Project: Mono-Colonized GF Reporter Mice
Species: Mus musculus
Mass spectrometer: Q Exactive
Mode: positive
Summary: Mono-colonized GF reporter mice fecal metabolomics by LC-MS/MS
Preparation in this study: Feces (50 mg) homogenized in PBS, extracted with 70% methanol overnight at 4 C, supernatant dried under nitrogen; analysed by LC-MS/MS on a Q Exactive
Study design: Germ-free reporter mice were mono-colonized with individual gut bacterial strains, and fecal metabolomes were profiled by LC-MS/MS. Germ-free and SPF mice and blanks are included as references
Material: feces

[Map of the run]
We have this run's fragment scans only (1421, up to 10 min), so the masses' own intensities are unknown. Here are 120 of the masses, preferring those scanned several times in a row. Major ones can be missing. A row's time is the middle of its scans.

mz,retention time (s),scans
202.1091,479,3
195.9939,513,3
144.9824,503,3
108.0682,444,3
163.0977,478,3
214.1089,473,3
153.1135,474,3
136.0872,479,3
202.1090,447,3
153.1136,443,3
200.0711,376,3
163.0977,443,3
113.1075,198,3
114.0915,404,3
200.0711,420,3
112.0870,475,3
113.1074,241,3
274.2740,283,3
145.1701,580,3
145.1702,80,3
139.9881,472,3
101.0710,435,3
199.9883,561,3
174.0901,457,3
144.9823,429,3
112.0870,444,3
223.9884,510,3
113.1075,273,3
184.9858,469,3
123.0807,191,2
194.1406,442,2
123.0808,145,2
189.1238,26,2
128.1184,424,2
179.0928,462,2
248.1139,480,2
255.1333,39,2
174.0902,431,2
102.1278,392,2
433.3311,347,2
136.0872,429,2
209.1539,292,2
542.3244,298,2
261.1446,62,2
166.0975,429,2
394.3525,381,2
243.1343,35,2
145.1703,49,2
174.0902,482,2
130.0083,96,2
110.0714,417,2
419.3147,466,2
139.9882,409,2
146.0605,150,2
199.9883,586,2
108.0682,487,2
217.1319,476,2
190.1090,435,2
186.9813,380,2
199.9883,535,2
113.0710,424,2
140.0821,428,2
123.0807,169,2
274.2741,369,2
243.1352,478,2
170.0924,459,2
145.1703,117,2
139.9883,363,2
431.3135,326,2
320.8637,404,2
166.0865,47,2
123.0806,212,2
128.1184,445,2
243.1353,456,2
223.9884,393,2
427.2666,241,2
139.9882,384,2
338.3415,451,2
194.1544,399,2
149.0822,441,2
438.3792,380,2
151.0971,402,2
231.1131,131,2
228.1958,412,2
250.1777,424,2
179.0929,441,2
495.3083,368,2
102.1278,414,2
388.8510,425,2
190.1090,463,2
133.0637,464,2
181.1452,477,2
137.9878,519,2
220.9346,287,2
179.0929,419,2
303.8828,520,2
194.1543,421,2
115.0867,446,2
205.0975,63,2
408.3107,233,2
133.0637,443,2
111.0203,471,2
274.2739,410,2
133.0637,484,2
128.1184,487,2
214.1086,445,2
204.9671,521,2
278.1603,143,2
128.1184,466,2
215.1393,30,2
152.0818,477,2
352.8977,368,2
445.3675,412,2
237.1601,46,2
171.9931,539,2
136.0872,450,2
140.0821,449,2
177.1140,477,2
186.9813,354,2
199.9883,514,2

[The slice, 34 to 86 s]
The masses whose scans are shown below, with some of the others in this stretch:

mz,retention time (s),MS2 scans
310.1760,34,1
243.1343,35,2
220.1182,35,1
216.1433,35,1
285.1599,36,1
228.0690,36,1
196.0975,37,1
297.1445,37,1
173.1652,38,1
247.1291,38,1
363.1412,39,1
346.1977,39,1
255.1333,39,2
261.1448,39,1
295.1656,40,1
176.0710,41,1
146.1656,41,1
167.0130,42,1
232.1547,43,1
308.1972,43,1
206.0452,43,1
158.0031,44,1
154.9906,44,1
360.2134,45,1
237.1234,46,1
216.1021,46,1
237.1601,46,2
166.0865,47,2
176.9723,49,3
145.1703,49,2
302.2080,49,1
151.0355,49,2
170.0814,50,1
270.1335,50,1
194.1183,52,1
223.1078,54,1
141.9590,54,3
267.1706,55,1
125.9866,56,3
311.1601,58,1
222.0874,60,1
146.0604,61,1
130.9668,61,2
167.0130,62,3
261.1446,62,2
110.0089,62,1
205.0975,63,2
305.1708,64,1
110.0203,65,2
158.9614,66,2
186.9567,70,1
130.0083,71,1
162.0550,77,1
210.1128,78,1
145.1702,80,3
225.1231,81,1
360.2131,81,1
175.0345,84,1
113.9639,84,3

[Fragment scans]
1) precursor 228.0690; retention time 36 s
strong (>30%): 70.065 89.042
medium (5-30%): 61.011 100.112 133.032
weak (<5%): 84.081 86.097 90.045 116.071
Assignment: Tentative composition C10H14NO3S+. (p = 0.58).
Chance of each structure for C10H13NO3S [M+H]+: CSCCCOC(=O)c1cccnc1O (in silico), p=14%; something else, p=86%
Annotated peaks: 133.032 C5H9O2S+; 89.042 C4H9S+; 70.065 C4H8N+; 61.011 C2H5S+

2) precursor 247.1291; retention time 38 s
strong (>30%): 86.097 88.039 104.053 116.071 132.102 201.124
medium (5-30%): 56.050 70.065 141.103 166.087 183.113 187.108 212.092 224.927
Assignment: Likely formula C10H18N2O5 ([M+H]+, ion C10H19N2O5+). (p = 0.97). Class: Carboxylic acids and derivatives.
Annotated peaks: 212.092 C10H14NO4+; 201.124 C9H17N2O3+; 187.108 C8H15N2O3+; 183.113 C9H15N2O2+; 166.087 C9H12NO2+; 141.103 C7H13N2O+; 132.102 C6H14NO2+; 116.071 C5H10NO2+; 88.039 C3H6NO2+; 86.097 C5H12N+; 70.065 C4H8N+; 56.050 C3H6N+

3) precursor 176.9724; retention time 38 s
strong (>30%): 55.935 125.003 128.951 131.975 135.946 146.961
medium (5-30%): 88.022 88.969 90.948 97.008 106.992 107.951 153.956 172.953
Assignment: Likely inorganic or metal-containing ion. (p = 0.80)

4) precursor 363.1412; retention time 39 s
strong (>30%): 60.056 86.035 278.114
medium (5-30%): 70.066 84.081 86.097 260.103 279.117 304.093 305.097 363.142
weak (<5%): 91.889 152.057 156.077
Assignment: By mass alone: 86.097 C5H12N+, 84.081 C5H10N+, 70.066 C4H8N+.

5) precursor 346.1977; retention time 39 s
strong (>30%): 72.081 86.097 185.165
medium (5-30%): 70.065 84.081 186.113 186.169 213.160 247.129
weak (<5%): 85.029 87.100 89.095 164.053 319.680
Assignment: [M+H]+ of C15H27N3O6; a weak lead is Leu-Asp-Val, CC(C)CC(N)C(=O)NC(CC(=O)O)C(=O)NC(C(=O)O)C(C)C or something close to it. (p = 0.51). Class: Polypeptides.
Annotated peaks: 247.129 C10H19N2O5+; 213.160 C11H21N2O2+; 186.113 C9H16NO3+; 185.165 C10H21N2O+; 86.097 C5H12N+; 84.081 C5H10N+; 72.081 C4H10N+; 70.065 C4H8N+

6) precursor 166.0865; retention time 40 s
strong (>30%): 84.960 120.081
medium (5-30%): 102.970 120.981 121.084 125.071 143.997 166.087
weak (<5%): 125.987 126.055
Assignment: The ion is C9H12NO2+. Some main peaks are unassigned, so the spectrum may be mixed.

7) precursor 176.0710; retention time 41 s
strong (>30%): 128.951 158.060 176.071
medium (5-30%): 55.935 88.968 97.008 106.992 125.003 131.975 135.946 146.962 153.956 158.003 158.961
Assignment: Tentative composition C10H10NO2+. The call may need more than this one scan.

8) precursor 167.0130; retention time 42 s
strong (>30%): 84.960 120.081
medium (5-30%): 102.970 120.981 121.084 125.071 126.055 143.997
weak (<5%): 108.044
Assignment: Reads as calcium adduct ion (CaC5H7N2O2+). (p = 0.86)

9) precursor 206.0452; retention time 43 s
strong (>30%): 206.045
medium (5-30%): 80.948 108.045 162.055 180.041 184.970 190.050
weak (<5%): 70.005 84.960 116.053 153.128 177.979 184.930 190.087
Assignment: Tentative composition C10H8NO4+.

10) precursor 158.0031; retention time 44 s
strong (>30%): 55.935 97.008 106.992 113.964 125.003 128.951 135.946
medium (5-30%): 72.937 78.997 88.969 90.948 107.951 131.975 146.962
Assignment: Likely inorganic or metal-containing ion. This scan alone may not settle the call. (p = 0.78)

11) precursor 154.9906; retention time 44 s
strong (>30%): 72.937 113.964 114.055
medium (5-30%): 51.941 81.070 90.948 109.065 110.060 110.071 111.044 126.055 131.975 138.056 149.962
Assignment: Reads as iron adduct ion (FeC4H7N2O+). (p = 0.97)

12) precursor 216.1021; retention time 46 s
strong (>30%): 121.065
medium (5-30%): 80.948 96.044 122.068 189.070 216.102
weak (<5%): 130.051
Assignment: Likely formula C13H13NO2 ([M+H]+, ion C13H14NO2+). (p = 0.78).
Annotated peaks: 216.102 precursor; 121.065 C8H9O+; 96.044 C5H6NO+

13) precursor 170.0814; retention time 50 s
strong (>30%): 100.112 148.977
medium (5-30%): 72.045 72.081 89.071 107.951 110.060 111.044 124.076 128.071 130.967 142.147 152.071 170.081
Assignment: Likely formula C8H11NO3 ([M+H]+, ion C8H12NO3+). Some main peaks are unassigned, so the spectrum may be mixed.

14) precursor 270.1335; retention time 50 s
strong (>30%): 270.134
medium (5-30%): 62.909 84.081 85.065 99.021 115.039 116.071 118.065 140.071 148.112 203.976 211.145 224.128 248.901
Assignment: Tentative composition C13H20NO5+. (p = 0.62).
Chance of each structure for C13H19NO5 [M+H]+: CC(C)C1C(=O)OC1C(=O)NC(CC1CC1)C(=O)O, p=8%; O=C(O)C1CCC(C(=O)N2CCOC3(CCC3)C2)O1, p=4%; CC(C)C1C(=O)OC1C(=O)NC(C(=O)O)C1CCC1, p=3%; something else, p=85%
Annotated peaks: 270.134 precursor; 224.128 C12H18NO3+; 148.112 C10H14N+; 140.071 C7H10NO2+; 118.065 C8H8N+; 116.071 C5H10NO2+; 115.039 C5H7O3+; 85.065 C5H9O+; 84.081 C5H10N+

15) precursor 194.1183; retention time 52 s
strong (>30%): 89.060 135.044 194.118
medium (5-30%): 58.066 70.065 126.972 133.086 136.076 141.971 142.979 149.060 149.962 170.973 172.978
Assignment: The ion is C11H16NO2+. This scan alone may not settle the call.

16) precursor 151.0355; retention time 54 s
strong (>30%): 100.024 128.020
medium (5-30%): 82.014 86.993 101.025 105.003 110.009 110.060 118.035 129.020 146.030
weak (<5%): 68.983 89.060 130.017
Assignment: Reads as magnesium adduct ion (MgC5H7N2O2+). (p = 0.79)

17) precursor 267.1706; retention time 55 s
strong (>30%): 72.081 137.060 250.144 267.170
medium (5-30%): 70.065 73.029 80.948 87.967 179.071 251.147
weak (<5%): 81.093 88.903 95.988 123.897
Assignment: [M+H]+ of C14H22N2O3, probably COc1cc(CCC(=O)NCCCCN)ccc1O. (p = 0.75). Class: Phenols.
Chance of each structure for C14H22N2O3 [M+H]+: COc1cc(CCC(=O)NCCCCN)ccc1O, p=75%; something else, p=25%
Annotated peaks: 267.170 precursor; 250.144 C14H20NO3+; 179.071 C10H11O3+ (*C(=O)CCc1ccc(O)c(OC)c1); 137.060 C8H9O2+ (*Cc1ccc(O)c(OC)c1); 73.029 C3H5O2+; 72.081 C4H10N+ (*CCCCN); 70.065 C4H8N+

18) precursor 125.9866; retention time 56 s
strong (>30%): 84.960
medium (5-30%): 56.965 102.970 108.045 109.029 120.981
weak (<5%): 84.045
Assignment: Reads as calcium adduct ion (CaC3H4NO2+). (p = 0.65)

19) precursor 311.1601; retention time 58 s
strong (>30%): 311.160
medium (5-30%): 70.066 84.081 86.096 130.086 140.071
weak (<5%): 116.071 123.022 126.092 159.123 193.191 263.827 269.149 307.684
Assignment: Tentative composition C15H23N2O5+. (p = 0.72).
Annotated peaks: 311.160 precursor; 269.149 C13H21N2O4+; 140.071 C7H10NO2+; 130.086 C6H12NO2+; 126.092 C7H12NO+; 116.071 C5H10NO2+; 86.096 C5H12N+; 84.081 C5H10N+; 70.066 C4H8N+

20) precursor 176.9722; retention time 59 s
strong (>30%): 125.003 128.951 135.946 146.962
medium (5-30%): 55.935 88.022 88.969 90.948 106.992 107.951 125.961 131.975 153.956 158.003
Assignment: Likely inorganic or metal-containing ion. (p = 0.80)

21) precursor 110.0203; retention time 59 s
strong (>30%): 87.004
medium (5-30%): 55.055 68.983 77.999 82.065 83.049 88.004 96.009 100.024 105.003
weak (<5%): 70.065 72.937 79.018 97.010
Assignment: Likely inorganic or metal-containing ion. (p = 0.91)

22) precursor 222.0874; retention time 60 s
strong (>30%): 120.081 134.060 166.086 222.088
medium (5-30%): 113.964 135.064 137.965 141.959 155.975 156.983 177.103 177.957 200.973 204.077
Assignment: Tentative composition C10H12N3O3+. (p = 0.57).
Annotated peaks: 222.088 precursor; 204.077 C10H10N3O2+; 166.086 C9H12NO2+; 134.060 C8H8NO+; 120.081 C8H10N+

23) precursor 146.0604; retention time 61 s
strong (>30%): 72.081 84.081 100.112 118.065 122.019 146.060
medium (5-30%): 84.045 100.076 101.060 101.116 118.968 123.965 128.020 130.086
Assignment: The ion is C9H8NO+. This scan alone may not settle the call. Some main peaks are unassigned, so the spectrum may be mixed.

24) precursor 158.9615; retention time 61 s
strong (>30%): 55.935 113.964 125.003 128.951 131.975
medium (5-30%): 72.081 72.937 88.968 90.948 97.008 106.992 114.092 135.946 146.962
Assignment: Likely salt cluster ion. (p = 0.80)

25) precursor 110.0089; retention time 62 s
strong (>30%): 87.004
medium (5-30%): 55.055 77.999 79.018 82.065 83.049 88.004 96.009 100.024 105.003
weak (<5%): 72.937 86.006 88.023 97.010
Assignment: Reads as magnesium adduct ion (MgC3H4NO2+). (p = 0.94)

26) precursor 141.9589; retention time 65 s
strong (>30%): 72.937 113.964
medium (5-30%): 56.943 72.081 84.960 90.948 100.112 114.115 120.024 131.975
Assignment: Likely inorganic or metal-containing ion. (p = 0.80)

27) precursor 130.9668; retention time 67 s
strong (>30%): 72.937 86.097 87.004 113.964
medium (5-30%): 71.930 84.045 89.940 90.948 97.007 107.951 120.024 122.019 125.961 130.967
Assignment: Reads as iron adduct ion (FeC2H5NO2+). This scan alone may not settle the call. (p = 0.95)

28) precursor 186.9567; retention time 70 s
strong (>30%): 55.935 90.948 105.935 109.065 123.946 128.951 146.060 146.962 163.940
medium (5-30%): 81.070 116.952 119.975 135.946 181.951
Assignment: Likely inorganic or metal-containing ion. (p = 0.80)

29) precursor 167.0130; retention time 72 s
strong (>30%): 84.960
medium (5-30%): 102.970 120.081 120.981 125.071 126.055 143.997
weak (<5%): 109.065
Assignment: Reads as calcium adduct ion (CaC5H7N2O2+). (p = 0.65)

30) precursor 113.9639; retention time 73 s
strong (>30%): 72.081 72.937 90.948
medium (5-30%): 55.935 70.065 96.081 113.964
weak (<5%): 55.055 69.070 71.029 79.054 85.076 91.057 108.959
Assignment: Reads as iron adduct ion (FeC2H4NO+). (p = 0.97)

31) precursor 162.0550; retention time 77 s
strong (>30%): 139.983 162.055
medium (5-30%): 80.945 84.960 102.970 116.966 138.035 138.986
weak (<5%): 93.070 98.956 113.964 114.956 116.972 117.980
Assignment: Reads as magnesium adduct ion (MgC3H12N3OS+). (p = 0.56)

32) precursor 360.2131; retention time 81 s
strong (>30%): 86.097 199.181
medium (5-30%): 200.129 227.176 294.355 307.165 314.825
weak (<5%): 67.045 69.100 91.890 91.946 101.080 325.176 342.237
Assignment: Likely formula C16H29N3O6 ([M+H]+, ion C16H30N3O6+). (p = 0.95).
Chance of each structure for C16H29N3O6 [M+H]+: Leu-Leu-Asp, CC(C)CC(N)C(=O)NC(CC(C)C)C(=O)NC(CC(=O)O)C(=O)O, p=16%; something else, p=84%
Annotated peaks: 325.176 C16H25N2O5+; 307.165 C16H23N2O4+; 227.176 C12H23N2O2+; 200.129 C10H18NO3+; 199.181 C11H23N2O+; 86.097 C5H12N+

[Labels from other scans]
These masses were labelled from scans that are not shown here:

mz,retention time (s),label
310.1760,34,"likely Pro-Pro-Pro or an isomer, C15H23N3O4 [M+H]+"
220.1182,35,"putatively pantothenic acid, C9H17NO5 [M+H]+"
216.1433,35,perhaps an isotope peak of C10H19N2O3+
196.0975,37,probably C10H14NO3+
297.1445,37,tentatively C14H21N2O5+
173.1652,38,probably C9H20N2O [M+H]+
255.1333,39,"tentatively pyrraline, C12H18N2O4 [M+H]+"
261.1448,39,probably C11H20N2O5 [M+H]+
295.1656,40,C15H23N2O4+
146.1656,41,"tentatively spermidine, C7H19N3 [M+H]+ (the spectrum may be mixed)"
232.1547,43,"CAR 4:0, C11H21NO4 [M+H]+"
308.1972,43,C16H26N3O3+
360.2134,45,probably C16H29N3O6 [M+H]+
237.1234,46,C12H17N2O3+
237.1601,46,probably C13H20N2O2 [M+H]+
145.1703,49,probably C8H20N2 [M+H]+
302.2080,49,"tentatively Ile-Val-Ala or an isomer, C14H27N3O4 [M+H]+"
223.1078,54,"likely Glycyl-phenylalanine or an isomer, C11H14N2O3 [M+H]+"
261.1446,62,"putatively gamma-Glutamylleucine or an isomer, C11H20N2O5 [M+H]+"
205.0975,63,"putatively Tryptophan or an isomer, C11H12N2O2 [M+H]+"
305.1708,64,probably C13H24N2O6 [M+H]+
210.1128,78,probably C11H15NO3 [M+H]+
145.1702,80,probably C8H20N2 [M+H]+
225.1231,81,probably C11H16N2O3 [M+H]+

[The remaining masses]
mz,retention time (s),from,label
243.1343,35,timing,probably [M+H-H2O]+ of the molecule that gives 261.1448 (C11H20N2O5)
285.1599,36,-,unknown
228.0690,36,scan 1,tentatively C10H14NO3S+
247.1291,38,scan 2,probably C10H18N2O5 [M+H]+
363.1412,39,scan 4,unknown
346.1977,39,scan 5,"tentatively Leu-Asp-Val or an isomer, C15H27N3O6 [M+H]+"
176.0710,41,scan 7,tentatively C10H10NO2+
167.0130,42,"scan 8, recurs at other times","probably a calcium adduct ion (perhaps background, or a peak's tail)"
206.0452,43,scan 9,tentatively C10H8NO4+
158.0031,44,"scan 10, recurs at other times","probably an inorganic or metal-containing ion (perhaps background, or a peak's tail)"
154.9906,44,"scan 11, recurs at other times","probably an iron adduct ion (perhaps background, or a peak's tail)"
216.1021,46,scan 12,probably C13H13NO2 [M+H]+
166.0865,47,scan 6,probably C9H12NO2+ (the spectrum may be mixed)
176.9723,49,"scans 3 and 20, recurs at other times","probably an inorganic or metal-containing ion (perhaps background, or a peak's tail)"
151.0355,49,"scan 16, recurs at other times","probably a magnesium adduct ion (perhaps background, or a peak's tail)"
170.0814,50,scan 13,probably C8H11NO3 [M+H]+ (the spectrum may be mixed)
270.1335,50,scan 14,tentatively C13H20NO5+
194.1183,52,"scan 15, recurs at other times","probably C11H16NO2+ (perhaps background, or a peak's tail)"
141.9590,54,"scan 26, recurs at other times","probably an inorganic or metal-containing ion (perhaps background, or a peak's tail)"
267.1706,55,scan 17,"likely COc1cc(CCC(=O)NCCCCN)ccc1O, C14H22N2O3 [M+H]+"
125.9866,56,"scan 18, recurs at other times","probably a calcium adduct ion (perhaps background, or a peak's tail)"
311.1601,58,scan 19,tentatively C15H23N2O5+
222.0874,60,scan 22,tentatively C10H12N3O3+
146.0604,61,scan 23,probably C9H8NO+ (the spectrum may be mixed)
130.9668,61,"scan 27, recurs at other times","probably an iron adduct ion (perhaps background, or a peak's tail)"
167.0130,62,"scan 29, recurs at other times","probably a calcium adduct ion (perhaps background, or a peak's tail)"
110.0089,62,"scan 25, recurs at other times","probably a magnesium adduct ion (perhaps background, or a peak's tail)"
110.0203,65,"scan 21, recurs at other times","probably an inorganic or metal-containing ion (perhaps background, or a peak's tail)"
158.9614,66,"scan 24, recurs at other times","probably a salt cluster ion (perhaps background, or a peak's tail)"
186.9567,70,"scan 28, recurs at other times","probably an inorganic or metal-containing ion (perhaps background, or a peak's tail)"
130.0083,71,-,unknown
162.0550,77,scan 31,probably a magnesium adduct ion
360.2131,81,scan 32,probably C16H29N3O6 [M+H]+
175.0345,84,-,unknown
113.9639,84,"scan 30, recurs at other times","probably an iron adduct ion (perhaps background, or a peak's tail)"

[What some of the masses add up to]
- At 39 s, 2 masses probably come from one molecule, C11H20N2O5: 261.1448 [M+H]+ and 243.1343 [M+H-H2O]+.